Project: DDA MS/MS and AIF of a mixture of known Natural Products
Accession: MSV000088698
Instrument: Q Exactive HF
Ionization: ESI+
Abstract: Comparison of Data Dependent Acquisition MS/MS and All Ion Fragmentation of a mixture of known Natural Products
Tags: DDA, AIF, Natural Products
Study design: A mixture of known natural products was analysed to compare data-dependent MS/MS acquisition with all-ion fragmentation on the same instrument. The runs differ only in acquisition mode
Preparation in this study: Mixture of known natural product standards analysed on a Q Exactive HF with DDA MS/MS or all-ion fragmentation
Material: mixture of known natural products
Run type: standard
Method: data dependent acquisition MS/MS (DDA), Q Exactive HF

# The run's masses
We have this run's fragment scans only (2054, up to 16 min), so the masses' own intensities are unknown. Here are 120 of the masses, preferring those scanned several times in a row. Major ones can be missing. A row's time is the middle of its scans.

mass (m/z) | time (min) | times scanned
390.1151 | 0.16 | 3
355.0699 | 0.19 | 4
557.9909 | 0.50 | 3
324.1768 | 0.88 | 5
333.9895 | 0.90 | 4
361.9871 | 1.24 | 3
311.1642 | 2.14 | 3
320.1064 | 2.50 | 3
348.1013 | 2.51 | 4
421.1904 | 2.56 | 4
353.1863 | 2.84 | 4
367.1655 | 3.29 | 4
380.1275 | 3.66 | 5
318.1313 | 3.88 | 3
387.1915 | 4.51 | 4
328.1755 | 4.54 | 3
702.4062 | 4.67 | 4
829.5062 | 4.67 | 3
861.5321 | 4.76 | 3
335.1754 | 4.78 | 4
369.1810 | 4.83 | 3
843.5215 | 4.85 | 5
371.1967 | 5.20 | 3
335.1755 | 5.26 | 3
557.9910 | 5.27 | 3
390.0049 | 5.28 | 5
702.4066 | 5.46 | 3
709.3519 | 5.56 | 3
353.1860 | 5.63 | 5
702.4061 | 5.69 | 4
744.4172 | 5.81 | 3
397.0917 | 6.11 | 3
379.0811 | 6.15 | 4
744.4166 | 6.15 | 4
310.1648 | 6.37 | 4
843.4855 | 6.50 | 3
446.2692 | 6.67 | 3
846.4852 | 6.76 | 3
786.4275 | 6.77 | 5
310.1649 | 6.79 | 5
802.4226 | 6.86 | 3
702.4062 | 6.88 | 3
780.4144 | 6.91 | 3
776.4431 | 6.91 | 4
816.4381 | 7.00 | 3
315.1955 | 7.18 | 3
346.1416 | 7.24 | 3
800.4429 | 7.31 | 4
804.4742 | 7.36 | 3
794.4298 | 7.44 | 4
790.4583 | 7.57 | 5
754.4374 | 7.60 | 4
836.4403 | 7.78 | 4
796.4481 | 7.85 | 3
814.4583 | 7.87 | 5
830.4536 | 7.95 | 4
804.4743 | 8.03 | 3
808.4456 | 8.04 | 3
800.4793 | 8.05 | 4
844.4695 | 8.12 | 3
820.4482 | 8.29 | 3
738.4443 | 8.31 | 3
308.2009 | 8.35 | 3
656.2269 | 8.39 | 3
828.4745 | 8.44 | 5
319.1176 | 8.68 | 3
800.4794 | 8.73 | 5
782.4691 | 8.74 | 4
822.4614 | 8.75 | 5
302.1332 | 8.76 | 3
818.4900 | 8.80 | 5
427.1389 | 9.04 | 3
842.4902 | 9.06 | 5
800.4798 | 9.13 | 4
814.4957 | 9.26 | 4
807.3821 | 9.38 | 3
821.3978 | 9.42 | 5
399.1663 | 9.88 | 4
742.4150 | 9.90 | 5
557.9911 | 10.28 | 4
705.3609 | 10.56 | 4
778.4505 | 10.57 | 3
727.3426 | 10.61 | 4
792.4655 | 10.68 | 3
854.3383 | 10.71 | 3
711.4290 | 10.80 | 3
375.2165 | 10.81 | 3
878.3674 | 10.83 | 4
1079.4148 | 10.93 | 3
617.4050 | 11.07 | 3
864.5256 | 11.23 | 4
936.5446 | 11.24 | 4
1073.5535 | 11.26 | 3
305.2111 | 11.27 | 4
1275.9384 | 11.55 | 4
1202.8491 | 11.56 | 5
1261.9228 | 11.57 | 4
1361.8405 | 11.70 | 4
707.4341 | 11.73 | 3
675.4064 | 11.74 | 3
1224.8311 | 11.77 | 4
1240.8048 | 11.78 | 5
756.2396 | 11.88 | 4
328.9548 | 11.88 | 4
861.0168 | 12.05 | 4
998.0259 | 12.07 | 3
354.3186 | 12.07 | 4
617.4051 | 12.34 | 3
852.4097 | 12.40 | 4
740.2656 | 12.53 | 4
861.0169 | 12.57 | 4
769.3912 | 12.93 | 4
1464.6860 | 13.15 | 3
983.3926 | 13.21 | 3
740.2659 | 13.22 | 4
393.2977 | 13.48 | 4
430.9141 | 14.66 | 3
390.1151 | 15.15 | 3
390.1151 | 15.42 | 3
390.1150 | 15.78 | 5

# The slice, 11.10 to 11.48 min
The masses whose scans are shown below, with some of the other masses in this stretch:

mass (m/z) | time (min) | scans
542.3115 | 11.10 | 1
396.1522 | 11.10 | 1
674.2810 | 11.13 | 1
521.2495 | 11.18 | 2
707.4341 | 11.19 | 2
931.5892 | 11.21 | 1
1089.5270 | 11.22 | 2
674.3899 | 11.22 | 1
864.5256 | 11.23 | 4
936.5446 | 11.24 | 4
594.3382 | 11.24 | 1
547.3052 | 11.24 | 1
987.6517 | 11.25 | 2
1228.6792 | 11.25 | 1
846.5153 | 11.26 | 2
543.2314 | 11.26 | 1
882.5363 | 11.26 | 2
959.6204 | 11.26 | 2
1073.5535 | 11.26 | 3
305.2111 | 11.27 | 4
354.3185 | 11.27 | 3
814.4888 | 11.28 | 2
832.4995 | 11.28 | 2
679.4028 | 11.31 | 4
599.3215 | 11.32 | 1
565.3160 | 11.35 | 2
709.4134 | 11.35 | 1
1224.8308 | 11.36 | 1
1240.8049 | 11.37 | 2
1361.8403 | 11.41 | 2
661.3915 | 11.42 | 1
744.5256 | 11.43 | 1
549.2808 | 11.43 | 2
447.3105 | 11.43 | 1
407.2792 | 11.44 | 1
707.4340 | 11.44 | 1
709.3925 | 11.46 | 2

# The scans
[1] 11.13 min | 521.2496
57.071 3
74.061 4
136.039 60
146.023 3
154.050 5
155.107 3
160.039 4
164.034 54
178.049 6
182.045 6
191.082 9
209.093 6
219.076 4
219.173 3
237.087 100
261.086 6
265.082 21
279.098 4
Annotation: Antimycin A3, C26H36N2O9, [M+H]+, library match (level 2). SMILES C(CC)CC1C(=O)OC(C)C(NC(=O)c2cccc(NC=O)c2O)C(=O)OC(C)C1OC(=O)CC(C)C. (Benzenoids / Benzene and substituted derivatives).
Annotated peaks: 265.082 C12H13N2O5+; 237.087 C11H13N2O4+; 219.076 C11H11N2O3+; 209.093 C10H13N2O3+; 191.082 C10H11N2O2+; 182.045 C8H8NO4+; 164.034 C8H6NO3+ (*C(=O)c1cccc(NC=O)c1O); 155.107 C9H15O2+; 154.050 C7H8NO3+; 136.039 C7H6NO2+ (*c1cccc(NC=O)c1O); 74.061 C3H8NO+

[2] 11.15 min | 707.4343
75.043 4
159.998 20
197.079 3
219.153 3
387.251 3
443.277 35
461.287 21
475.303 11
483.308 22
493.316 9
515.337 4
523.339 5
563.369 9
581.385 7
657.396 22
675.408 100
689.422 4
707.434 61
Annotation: Likely formula C37H64O11 ([M+Na]+, ion C37H64NaO11+). Confidence 0.99. Class: Fatty Acyls.
Annotated peaks: 707.434 C37H64NaO11+ (precursor); 675.408 C36H60NaO10+; 581.385 C36H53O6+; 493.316 C28H45O7+; 483.308 C28H44NaO5+; 475.303 C26H44NaO6+; 461.287 C25H42NaO6+; 443.277 C25H40NaO5+; 75.043 C3H7O2+

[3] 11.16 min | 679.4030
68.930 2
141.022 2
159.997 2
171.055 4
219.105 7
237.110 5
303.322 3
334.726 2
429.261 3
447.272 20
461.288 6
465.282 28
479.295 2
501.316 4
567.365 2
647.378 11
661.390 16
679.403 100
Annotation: Likely formula C35H60O11 ([M+Na]+, ion C35H60NaO11+). Confidence 0.96. Class: Fatty Acyls.
Chance of each structure for C35H60O11 [M+Na]+: Monensin B, COC(C(C)C(=O)O)C(C)C1OC2(CCC(C)(C3CCC(C)(C4OC(C5OC(O)(CO)C(C)CC5C)CC4C)O3)O2)CC(O)C1C, p=0.60; other, p=0.40
Annotated peaks: 679.403 C35H60NaO11+ (precursor); 647.378 C34H56NaO10+; 465.282 C24H42NaO7+; 461.288 C25H42NaO6+; 447.272 C24H40NaO6+; 429.261 C24H38NaO5+; 237.110 C11H18NaO4+

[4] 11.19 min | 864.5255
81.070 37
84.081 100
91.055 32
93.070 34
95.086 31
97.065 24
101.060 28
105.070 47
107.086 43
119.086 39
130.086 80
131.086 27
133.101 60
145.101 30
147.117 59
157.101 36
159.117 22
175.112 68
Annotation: Tentative composition C50H74NO11+. Confidence 0.69.
Chance of each structure for C50H77NO13 [M+H-2H2O]+: COC1CC(CC(C)C2CC(=O)C(C)C=C(C)C(O)C(OC)C(=O)C(C)CC(C)C=CC=CC=C(C)C(O)CC3CCC(C)C(O)(O3)C(=O)C(=O)N3CCCCC3C(=O)O2)CCC1O, p=0.17; 41-O-demethylrapamycin, COC1CC2CCC(C)C(O)(O2)C(=O)C(=O)N2CCCCC2C(=O)OC(C(C)CC2CCC(O)C(O)C2)CC(=O)C(C)C=C(C)C(O)C(OC)C(=O)C(C)CC(C)C=CC=CC=C1C, p=0.03; other, p=0.80
Annotated peaks: 175.112 C12H15O+; 159.117 C12H15+; 157.101 C12H13+; 147.117 C11H15+; 145.101 C11H13+; 133.101 C10H13+; 131.086 C10H11+; 130.086 C6H12NO2+; 119.086 C9H11+; 107.086 C8H11+; 105.070 C8H9+; 101.060 C5H9O2+; 97.065 C6H9O+; 95.086 C7H11+; 93.070 C7H9+; 91.055 C7H7+; 84.081 C5H10N+; 81.070 C6H9+

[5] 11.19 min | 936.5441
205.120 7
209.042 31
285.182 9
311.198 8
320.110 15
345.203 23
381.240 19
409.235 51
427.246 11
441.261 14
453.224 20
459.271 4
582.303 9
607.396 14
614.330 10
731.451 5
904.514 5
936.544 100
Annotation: Ion formula C51H79NNaO13+; adduct and structure open. Confidence 1.00. Class: Peptidomimetics.
Annotated peaks: 936.544 C51H79NNaO13+ (precursor); 614.330 C32H49NNaO9+; 607.396 C36H56NaO6+; 582.303 C31H45NNaO8+; 459.271 C25H40NaO6+; 453.224 C25H34NaO6+; 441.261 C25H38NaO5+; 427.246 C24H36NaO5+; 409.235 C24H34NaO4+; 381.240 C23H34NaO3+; 345.203 C19H30NaO4+; 320.110 C14H19NNaO6+; 311.198 C19H28NaO2+; 285.182 C17H26NaO2+; 209.042 C8H10NaO5+; 205.120 C11H18NaO2+

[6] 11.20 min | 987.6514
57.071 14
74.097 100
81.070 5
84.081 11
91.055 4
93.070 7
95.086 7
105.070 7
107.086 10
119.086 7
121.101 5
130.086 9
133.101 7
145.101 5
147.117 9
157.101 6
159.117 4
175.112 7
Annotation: Tentatively CCOC1CCC(CC(C)C2CC(=O)C(C)C=C(C)C(OCC)C(OC)C(=O)C(C)CC(C)C=CC=CC=C(C)C(OC)CC3CCC(C)C(O)(O3)C(=O)C(=O)N3CCCCC3C(=O)O2)CC1OC or a related isomer (C55H87NO13, [M+NH4]+). Confidence 0.52.
Chance of each structure for C55H87NO13 [M+NH4]+: CCCCOC1CCC(CC(C)C2CC(=O)C(C)C=C(C)C(O)C(OC)C(=O)C(C)CC(C)C=CC=CC=C(C)C(OC)CC3CCC(C)C(O)(O3)C(=O)C(=O)N3CCCCC3C(=O)O2)CC1OC, p=0.06; CCOC1CCC(CC(C)C2CC(=O)C(C)C=C(C)C(OCC)C(OC)C(=O)C(C)CC(C)C=CC=CC=C(C)C(OC)CC3CCC(C)C(O)(O3)C(=O)C(=O)N3CCCCC3C(=O)O2)CC1OC, p=0.06; C=C1C(C)CC(C)C=CC=CC=C(C)C(OC)CC2CCC(C)C(O)(O2)C(=O)C(=O)N2CCCCC2C(=O)OC(C(C)CC2CCC(OCCOC)C(OC)C2)CC(=O)C(C)C=C(C)C(O)C1OC, p=0.05; CCCOC1CCC(CC(C)C2CC(=O)C(C)C=C(C)C(OC)C(OC)C(=O)C(C)CC(C)C=CC=CC=C(C)C(OC)CC3CCC(C)C(O)(O3)C(=O)C(=O)N3CCCCC3C(=O)O2)CC1OC, p=0.04; other, p=0.79
Annotated peaks: 175.112 C12H15O+; 157.101 C12H13+; 147.117 C11H15+; 145.101 C11H13+; 133.101 C10H13+; 130.086 C6H12NO2+; 121.101 C9H13+; 119.086 C9H11+; 107.086 C8H11+; 105.070 C8H9+; 95.086 C7H11+; 93.070 C7H9+; 84.081 C5H10N+; 81.070 C6H9+; 74.097 C4H12N+; 57.071 C4H9+

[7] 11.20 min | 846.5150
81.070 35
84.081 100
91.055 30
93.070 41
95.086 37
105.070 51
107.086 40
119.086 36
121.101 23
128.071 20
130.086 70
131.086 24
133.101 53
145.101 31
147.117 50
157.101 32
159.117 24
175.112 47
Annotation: Low-mass fragments fit 159.117 C12H15+, 157.101 C12H13+, 147.117 C11H15+, 145.101 C11H13+, 133.101 C10H13+, 131.086 C10H11+, 130.086 C6H12NO2+, 128.071 C6H10NO2+, 121.101 C9H13+, 119.086 C9H11+, 107.086 C8H11+, 105.070 C8H9+, 95.086 C7H11+, 93.070 C7H9+, 91.055 C7H7+, 84.081 C5H10N+, 81.070 C6H9+.

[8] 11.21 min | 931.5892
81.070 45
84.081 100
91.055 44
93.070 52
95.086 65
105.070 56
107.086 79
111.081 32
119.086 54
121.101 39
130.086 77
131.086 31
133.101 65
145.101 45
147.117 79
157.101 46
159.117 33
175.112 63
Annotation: Likely Rapamycin, COC1CC2CCC(C)C(O)(O2)C(=O)C(=O)N2CCCCC2C(=O)OC(C(C)CC2CCC(O)C(OC)C2)CC(=O)C(C)C=C(C)C(O)C(OC)C(=O)C(C)CC(C)C=CC=CC=C1C (C51H79NO13, [M+NH4]+). Confidence 0.78. Class: Peptidomimetics.
Chance of each structure for C51H79NO13 [M+NH4]+: Rapamycin, COC1CC2CCC(C)C(O)(O2)C(=O)C(=O)N2CCCCC2C(=O)OC(C(C)CC2CCC(O)C(OC)C2)CC(=O)C(C)C=C(C)C(O)C(OC)C(=O)C(C)CC(C)C=CC=CC=C1C, p=0.78; Seco Rapamycin, COC(CC1CCC(C)C(O)(C(=O)C(=O)N2CCCCC2C(=O)O)O1)C(C)=CC=CC=CC(C)CC(C)C(=O)C(OC)C(O)C(C)=CC(C)C(=O)C=CC(C)CC1CCC(O)C(OC)C1, p=0.04; other, p=0.18
Annotated peaks: 175.112 C12H15O+; 159.117 C12H15+; 157.101 C12H13+; 147.117 C11H15+; 145.101 C11H13+; 133.101 C10H13+; 131.086 C10H11+; 130.086 C6H12NO2+; 121.101 C9H13+; 119.086 C9H11+; 111.081 C7H11O+; 107.086 C8H11+; 105.070 C8H9+; 95.086 C7H11+; 93.070 C7H9+; 91.055 C7H7+; 84.081 C5H10N+ tetrahydropyridinium (piperidine type); 81.070 C6H9+

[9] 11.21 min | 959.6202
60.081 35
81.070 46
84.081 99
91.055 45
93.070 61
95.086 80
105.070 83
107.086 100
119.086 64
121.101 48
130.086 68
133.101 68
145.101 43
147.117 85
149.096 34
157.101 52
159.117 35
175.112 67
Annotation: Likely formula C53H83NO13 ([M+NH4]+, ion C53H87N2O13+). Confidence 0.94.
Chance of each structure for C53H83NO13 [M+NH4]+: COC1CC2CCC(C)C(O)(O2)C(=O)C(=O)N2CCCCC2C(=O)OC(C(C)CC2CCC(OC)C(OC)C2)CC(=O)C(C)C=C(C)C(OC)C(OC)C(=O)C(C)CC(C)C=CC=CC=C1C, p=0.05; COC1CC(CC(C)C2CC(=O)C(C)C=C(C)C(O)C(OC)C(=O)C(C)CC(C)C=CC=CC=C(C)C(OC(C)C)CC3CCC(C)C(O)(O3)C(=O)C(=O)N3CCCCC3C(=O)O2)CCC1O, p=0.05; COC1CC(CC(C)C2CC(=O)C(C)C=C(C)C(O)C(OC)C(=O)C(C)CC(C)C=CC=CC=C(C)C(C)CC3CCC(C)C(O)(O3)C(=O)C(=O)N3CCCCC3C(=O)O2)CCC1OCCO, p=0.04; CCOC1CCC(CC(C)C2CC(=O)C(C)C=C(C)C(O)C(OC)C(=O)C(C)CC(C)C=CC=CC=C(C)C(OC)CC3CCC(C)C(O)(O3)C(=O)C(=O)N3CCCCC3C(=O)O2)CC1OC, p=0.04; other, p=0.82
Annotated peaks: 175.112 C12H15O+; 159.117 C12H15+; 157.101 C12H13+; 149.096 C10H13O+; 147.117 C11H15+; 145.101 C11H13+; 133.101 C10H13+; 130.086 C6H12NO2+; 121.101 C9H13+; 119.086 C9H11+; 107.086 C8H11+; 105.070 C8H9+; 95.086 C7H11+; 93.070 C7H9+; 91.055 C7H7+; 84.081 C5H10N+; 81.070 C6H9+; 60.081 C3H10N+

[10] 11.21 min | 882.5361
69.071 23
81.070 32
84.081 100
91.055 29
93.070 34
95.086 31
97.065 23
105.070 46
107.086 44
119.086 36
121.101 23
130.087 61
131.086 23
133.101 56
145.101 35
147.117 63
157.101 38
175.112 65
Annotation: Tentative composition C50H76NO12+. Confidence 0.81.
Chance of each structure: COC1CC(CC(C)C2CC(=O)C(C)=CC(C)C(O)C(OC)C(=O)C(C)CC(C)C=CC=CC=C(C)C(O)CC3CCC(C)C(O)(O3)C(=O)C(=O)N3CCCCC3C(=O)O2)CCC1O as [M+H-H2O]+, p=0.18; COC1CC(CC(C)C2CC(=O)C(C)C=C(C)C(O)C(OC)C(=O)C(C)CC(C)C=CC=CC=C(C)C=CC3CCC(C)C(O)(O3)C(=O)C(=O)N3CCCCC3C(=O)O2)CCC1O as [M+H]+, p=0.05; 41-O-demethylrapamycin, COC1CC2CCC(C)C(O)(O2)C(=O)C(=O)N2CCCCC2C(=O)OC(C(C)CC2CCC(O)C(O)C2)CC(=O)C(C)C=C(C)C(O)C(OC)C(=O)C(C)CC(C)C=CC=CC=C1C as [M+H-H2O]+, p=0.03; other, p=0.74
Annotated peaks: 175.112 C12H15O+; 157.101 C12H13+; 147.117 C11H15+; 145.101 C11H13+; 133.101 C10H13+; 131.086 C10H11+; 130.087 C6H12NO2+; 121.101 C9H13+; 119.086 C9H11+; 107.086 C8H11+; 105.070 C8H9+; 97.065 C6H9O+; 95.086 C7H11+; 93.070 C7H9+; 91.055 C7H7+; 84.081 C5H10N+; 81.070 C6H9+; 69.071 C5H9+

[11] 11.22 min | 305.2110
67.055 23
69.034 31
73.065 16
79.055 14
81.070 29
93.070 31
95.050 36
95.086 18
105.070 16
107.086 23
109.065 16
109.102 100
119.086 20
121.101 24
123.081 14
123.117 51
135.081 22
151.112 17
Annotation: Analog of 5-(1,2,4a,5-tetramethyl-7-oxo-3,4,8,8a-tetrahydro-2H-naphthalen-1-yl)-3-methylpentanoic acid (CC1=CC(=O)CC2C1(C)CCC(C)C2(C)CCC(C)CC(=O)O); mass difference -16.0313, -CH4. That gives C19H28O3 ([M+H]+). The formula is firmer than the structure.
Annotated peaks: 151.112 C10H15O+; 135.081 C9H11O+; 123.117 C9H15+; 123.081 C8H11O+; 121.101 C9H13+; 119.086 C9H11+; 109.102 C8H13+; 109.065 C7H9O+; 107.086 C8H11+; 105.070 C8H9+; 95.086 C7H11+; 95.050 C6H7O+; 93.070 C7H9+; 81.070 C6H9+; 79.055 C6H7+; 69.034 C4H5O+; 67.055 C5H7+

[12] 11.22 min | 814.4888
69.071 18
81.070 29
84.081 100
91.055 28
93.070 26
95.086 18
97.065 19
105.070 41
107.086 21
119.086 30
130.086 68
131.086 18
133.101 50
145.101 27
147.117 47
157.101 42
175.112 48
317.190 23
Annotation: Low-mass fragments fit 157.101 C12H13+, 147.117 C11H15+, 145.101 C11H13+, 133.101 C10H13+, 131.086 C10H11+, 130.086 C6H12NO2+, 119.086 C9H11+, 107.086 C8H11+, 105.070 C8H9+, 97.065 C6H9O+, 95.086 C7H11+, 93.070 C7H9+, 91.055 C7H7+, 84.081 C5H10N+.

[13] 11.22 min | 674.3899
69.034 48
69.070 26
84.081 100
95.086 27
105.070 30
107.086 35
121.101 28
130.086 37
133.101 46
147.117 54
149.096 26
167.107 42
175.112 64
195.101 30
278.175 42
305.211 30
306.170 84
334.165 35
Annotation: Tentative composition C37H56NO10+. Confidence 0.57.
Annotated peaks: 334.165 C18H24NO5+; 306.170 C17H24NO4+; 305.211 C19H29O3+; 278.175 C16H24NO3+; 195.101 C11H15O3+; 175.112 C12H15O+; 167.107 C10H15O2+; 149.096 C10H13O+; 147.117 C11H15+; 133.101 C10H13+; 130.086 C6H12NO2+; 121.101 C9H13+; 107.086 C8H11+; 105.070 C8H9+; 95.086 C7H11+; 84.081 C5H10N+; 69.070 C5H9+; 69.034 C4H5O+

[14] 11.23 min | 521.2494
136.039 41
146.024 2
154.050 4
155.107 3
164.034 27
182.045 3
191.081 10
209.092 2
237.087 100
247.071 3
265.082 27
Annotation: [M+H]+, C26H36N2O9, CCCCC1C(=O)OC(C)C(NC(=O)c2cccc(NC=O)c2O)C(=O)OC(C)C1OC(=O)CC(C)C, Antimycin A3 [level 2]. Compound class: Benzene and substituted derivatives.
Annotated peaks: 265.082 C12H13N2O5+; 247.071 C12H11N2O4+; 237.087 C11H13N2O4+; 209.092 C10H13N2O3+; 191.081 C10H11N2O2+; 182.045 C8H8NO4+; 164.034 C8H6NO3+ (*C(=O)c1cccc(NC=O)c1O); 155.107 C9H15O2+; 154.050 C7H8NO3+; 136.039 C7H6NO2+ (*c1cccc(NC=O)c1O)

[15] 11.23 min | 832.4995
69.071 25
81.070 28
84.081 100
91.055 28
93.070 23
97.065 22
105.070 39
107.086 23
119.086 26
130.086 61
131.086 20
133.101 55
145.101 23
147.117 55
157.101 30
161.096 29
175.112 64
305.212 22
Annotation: Low-mass fragments fit 161.096 C11H13O+, 157.101 C12H13+, 147.117 C11H15+, 145.101 C11H13+, 133.101 C10H13+, 131.086 C10H11+, 130.086 C6H12NO2+, 119.086 C9H11+, 107.086 C8H11+, 105.070 C8H9+, 97.065 C6H9O+, 93.070 C7H9+, 91.055 C7H7+, 84.081 C5H10N+, 81.070 C6H9+.

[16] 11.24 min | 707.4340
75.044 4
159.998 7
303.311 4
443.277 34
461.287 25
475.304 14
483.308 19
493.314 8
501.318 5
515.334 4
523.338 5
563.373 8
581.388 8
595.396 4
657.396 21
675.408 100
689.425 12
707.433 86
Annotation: Likely formula C37H64O11 ([M+Na]+, ion C37H64NaO11+). Confidence 0.98. Class: Fatty Acyls.
Annotated peaks: 707.433 C37H64NaO11+ (precursor); 689.425 C37H62NaO10+; 675.408 C36H60NaO10+; 501.318 C28H46NaO6+; 493.314 C26H46NaO7+; 483.308 C28H44NaO5+; 475.304 C26H44NaO6+; 461.287 C25H42NaO6+; 443.277 C25H40NaO5+

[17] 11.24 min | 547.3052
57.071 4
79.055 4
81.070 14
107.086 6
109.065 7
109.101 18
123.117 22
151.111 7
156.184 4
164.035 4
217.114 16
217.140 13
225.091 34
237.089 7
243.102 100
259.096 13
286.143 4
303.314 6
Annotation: Low-mass fragments fit 151.111 C10H15O+, 123.117 C9H15+, 109.101 C8H13+, 107.086 C8H11+, 81.070 C6H9+.

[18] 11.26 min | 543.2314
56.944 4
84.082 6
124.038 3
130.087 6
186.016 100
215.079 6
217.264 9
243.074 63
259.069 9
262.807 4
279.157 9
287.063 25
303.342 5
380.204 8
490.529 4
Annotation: Appears at about the same time as scan 1, and the two masses fit one molecule, C26H36N2O9, as [M+H]+ there and [M+Na]+ here. So this ion is probably C26H36N2NaO9+.
Chance of each structure for C26H36N2O9 [M+Na]+: Antimycin A3, CCCCC1C(=O)OC(C)C(NC(=O)c2cccc(NC=O)c2O)C(=O)OC(C)C1OC(=O)CC(C)C, p=0.21; other, p=0.79
Annotated peaks: 380.204 C18H31NNaO6+; 287.063 C11H13NO8+•; 279.157 C14H24NaO4+; 259.069 C11H12N2NaO4+; 243.074 C11H12N2NaO3+; 215.079 C10H12N2NaO2+; 186.016 C8H5NNaO3+; 130.087 C6H12NO2+; 84.082 C5H10N+

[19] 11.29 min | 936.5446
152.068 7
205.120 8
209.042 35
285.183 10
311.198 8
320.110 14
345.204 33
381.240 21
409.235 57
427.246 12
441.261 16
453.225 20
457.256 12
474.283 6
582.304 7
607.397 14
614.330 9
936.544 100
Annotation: Elutes with scan 8, and together they fit one molecule, C51H79NO13, as [M+NH4]+ there and [M+Na]+ here. So this ion is probably C51H79NNaO13+.
Annotated peaks: 936.544 C51H79NNaO13+ (precursor); 614.330 C32H49NNaO9+; 607.397 C36H56NaO6+; 582.304 C31H45NNaO8+; 474.283 C25H41NNaO6+; 457.256 C25H38NaO6+; 453.225 C25H34NaO6+; 441.261 C25H38NaO5+; 427.246 C24H36NaO5+; 409.235 C24H34NaO4+; 381.240 C23H34NaO3+; 345.204 C19H30NaO4+; 320.110 C14H19NNaO6+; 311.198 C19H28NaO2+; 285.183 C17H26NaO2+; 209.042 C8H10NaO5+; 205.120 C11H18NaO2+; 152.068 C6H11NNaO2+

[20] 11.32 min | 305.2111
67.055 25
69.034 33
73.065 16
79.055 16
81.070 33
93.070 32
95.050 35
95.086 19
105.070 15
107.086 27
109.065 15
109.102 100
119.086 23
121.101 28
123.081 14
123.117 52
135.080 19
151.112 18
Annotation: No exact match. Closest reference: 5-(1,2,4a,5-tetramethyl-7-oxo-3,4,8,8a-tetrahydro-2H-naphthalen-1-yl)-3-methylpentanoic acid, CC1=CC(=O)CC2C1(C)CCC(C)C2(C)CCC(C)CC(=O)O ([M+H]+ 321.2424), shifted by -16.0313 (-CH4). Formula C19H28O3, [M+H]+. Treat the relationship as a lead only.
Annotated peaks: 151.112 C10H15O+; 135.080 C9H11O+; 123.117 C9H15+; 123.081 C8H11O+; 121.101 C9H13+; 119.086 C9H11+; 109.102 C8H13+; 109.065 C7H9O+; 107.086 C8H11+; 105.070 C8H9+; 95.086 C7H11+; 95.050 C6H7O+; 93.070 C7H9+; 81.070 C6H9+; 79.055 C6H7+; 69.034 C4H5O+; 67.055 C5H7+

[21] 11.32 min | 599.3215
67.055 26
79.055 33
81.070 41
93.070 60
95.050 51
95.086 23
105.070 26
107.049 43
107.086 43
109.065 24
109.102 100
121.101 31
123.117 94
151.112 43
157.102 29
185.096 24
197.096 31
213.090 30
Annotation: Ion formula C34H47O9+; adduct and structure open. Confidence 0.99.
Annotated peaks: 213.090 C14H13O2+; 197.096 C14H13O+; 185.096 C13H13O+; 157.102 C12H13+; 151.112 C10H15O+; 123.117 C9H15+; 121.101 C9H13+; 109.102 C8H13+; 109.065 C7H9O+; 107.086 C8H11+; 107.049 C7H7O+; 105.070 C8H9+; 95.086 C7H11+; 95.050 C6H7O+; 93.070 C7H9+; 81.070 C6H9+; 79.055 C6H7+; 67.055 C5H7+

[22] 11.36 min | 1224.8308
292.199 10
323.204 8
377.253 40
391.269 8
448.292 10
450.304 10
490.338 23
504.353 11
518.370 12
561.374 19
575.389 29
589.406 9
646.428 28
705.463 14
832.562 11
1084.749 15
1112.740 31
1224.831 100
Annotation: Ion formula C62H111N11NaO12+; adduct and structure open. Confidence 1.00.
Annotated peaks: 1224.831 C62H111N11NaO12+ (precursor); 450.304 C18H40N7O6+; 323.204 C11H27N6O5+

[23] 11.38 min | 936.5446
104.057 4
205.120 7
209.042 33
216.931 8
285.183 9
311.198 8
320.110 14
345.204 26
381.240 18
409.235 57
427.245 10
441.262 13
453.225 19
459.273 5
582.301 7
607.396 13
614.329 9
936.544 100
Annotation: Comes out with scan 8, and the two masses fit one molecule, C51H79NO13, as [M+NH4]+ there and [M+Na]+ here. So this ion is probably C51H79NNaO13+.
Annotated peaks: 936.544 C51H79NNaO13+ (precursor); 614.329 C29H51NaO12+•; 607.396 C36H56NaO6+; 582.301 C28H47NaO11+•; 459.273 C25H40NaO6+; 453.225 C25H34NaO6+; 441.262 C25H38NaO5+; 427.245 C24H36NaO5+; 409.235 C24H34NaO4+; 381.240 C23H34NaO3+; 345.204 C19H30NaO4+; 320.110 C14H19NNaO6+; 311.198 C19H28NaO2+; 285.183 C17H26NaO2+; 209.042 C8H10NaO5+; 205.120 C11H18NaO2+

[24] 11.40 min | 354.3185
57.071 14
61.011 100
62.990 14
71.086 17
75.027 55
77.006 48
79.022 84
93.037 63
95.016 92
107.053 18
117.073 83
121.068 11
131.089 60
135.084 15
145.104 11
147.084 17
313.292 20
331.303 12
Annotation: Not annotated.

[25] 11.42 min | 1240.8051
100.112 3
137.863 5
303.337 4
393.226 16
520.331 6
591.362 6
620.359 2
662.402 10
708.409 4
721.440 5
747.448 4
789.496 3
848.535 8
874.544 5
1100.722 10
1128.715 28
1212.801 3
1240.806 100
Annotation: Likely formula C62H111N11O12 ([M+K]+, ion C62H111KN11O12+). Confidence 0.99. Class: Peptidomimetics.
Annotated peaks: 1240.806 C62H111KN11O12+ (precursor); 1128.715 C55H99KN11O11+; 100.112 C6H14N+

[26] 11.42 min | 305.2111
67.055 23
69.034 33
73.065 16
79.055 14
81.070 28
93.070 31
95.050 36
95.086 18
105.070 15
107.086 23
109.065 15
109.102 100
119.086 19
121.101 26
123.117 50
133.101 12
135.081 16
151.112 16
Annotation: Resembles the [M+H-H2O]+ spectrum of FA 18:3;O2 (m/z 293.2111); the precursor differs by +C. That gives C19H29O3+. The link is tentative.
Annotated peaks: 151.112 C10H15O+; 135.081 C9H11O+; 133.101 C10H13+; 123.117 C9H15+; 121.101 C9H13+; 119.086 C9H11+; 109.102 C8H13+; 109.065 C7H9O+; 107.086 C8H11+; 105.070 C8H9+; 95.086 C7H11+; 95.050 C6H7O+; 93.070 C7H9+; 81.070 C6H9+; 79.055 C6H7+; 69.034 C4H5O+; 67.055 C5H7+

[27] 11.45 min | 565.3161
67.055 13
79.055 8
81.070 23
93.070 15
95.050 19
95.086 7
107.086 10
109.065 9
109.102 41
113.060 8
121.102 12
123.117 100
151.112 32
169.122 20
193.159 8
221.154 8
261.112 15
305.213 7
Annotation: Tentative composition C34H45O7+. Confidence 0.51.
Annotated peaks: 261.112 C15H17O4+; 221.154 C14H21O2+; 193.159 C13H21O+; 169.122 C10H17O2+; 151.112 C10H15O+; 123.117 C9H15+; 121.102 C9H13+; 113.060 C6H9O2+; 109.102 C8H13+; 109.065 C7H9O+; 107.086 C8H11+; 95.086 C7H11+; 95.050 C6H7O+; 93.070 C7H9+; 81.070 C6H9+; 79.055 C6H7+; 67.055 C5H7+

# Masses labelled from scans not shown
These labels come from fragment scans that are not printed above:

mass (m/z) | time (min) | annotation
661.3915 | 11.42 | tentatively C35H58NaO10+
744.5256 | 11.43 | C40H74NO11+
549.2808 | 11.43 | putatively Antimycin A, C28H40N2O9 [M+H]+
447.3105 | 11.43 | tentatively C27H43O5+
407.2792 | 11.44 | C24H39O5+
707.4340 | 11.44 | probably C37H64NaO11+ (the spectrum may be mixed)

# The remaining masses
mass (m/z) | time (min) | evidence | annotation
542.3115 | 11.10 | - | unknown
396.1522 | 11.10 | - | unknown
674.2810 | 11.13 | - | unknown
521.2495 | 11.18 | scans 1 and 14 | putatively Antimycin A3, C26H36N2O9 [M+H]+
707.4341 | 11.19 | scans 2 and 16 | probably C37H64O11 [M+Na]+
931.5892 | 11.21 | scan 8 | likely Rapamycin, C51H79NO13 [M+NH4]+
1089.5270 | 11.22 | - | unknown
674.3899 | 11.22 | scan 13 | tentatively C37H56NO10+
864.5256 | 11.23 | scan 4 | tentatively C50H74NO11+
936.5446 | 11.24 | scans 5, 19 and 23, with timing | probably [M+Na]+ of the molecule that gives 931.5892 (likely Rapamycin)
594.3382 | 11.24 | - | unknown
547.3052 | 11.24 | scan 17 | unknown
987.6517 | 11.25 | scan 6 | tentatively CCOC1CCC(CC(C)C2CC(=O)C(C)C=C(C)C(OCC)C(OC)C(=O)C(C)CC(C)C=CC=CC=C(C)C(OC)CC3CCC(C)C(O)(O3)C(=O)C(=O)N3CCCCC3C(=O)O2)CC1OC or an isomer, C55H87NO13 [M+NH4]+
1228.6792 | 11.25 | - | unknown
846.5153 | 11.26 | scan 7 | unknown
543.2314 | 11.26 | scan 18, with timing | probably [M+Na]+ of the molecule that gives 521.2495 (putatively Antimycin A3)
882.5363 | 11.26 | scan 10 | tentatively C50H76NO12+
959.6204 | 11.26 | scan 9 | probably C53H83NO13 [M+NH4]+
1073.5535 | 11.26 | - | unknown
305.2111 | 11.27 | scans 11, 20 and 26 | probably C19H28O3 [M+H]+
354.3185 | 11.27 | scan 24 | unknown
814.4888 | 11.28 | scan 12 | unknown
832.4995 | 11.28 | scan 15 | unknown
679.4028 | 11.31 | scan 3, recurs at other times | probably C35H60O11 [M+Na]+ (perhaps background, or a peak's tail)
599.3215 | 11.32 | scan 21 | C34H47O9+
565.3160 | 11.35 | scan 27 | tentatively C34H45O7+
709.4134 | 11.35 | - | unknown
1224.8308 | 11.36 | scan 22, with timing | probably [M+Na]+ of the molecule that gives 1240.8049 (C62H111N11O12)
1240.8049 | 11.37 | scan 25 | probably C62H111N11O12 [M+K]+
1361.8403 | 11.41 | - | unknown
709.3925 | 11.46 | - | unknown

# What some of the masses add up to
- At 11.18 min, 2 masses probably come from one molecule, putatively Antimycin A3 (C26H36N2O9): 521.2495 [M+H]+ and 543.2314 [M+Na]+.
- At 11.21 min, 2 masses probably come from one molecule, likely Rapamycin (C51H79NO13): 931.5892 [M+NH4]+ and 936.5446 [M+Na]+.
- At 11.37 min, 2 masses probably come from one molecule, C62H111N11O12: 1240.8049 [M+K]+ and 1224.8308 [M+Na]+.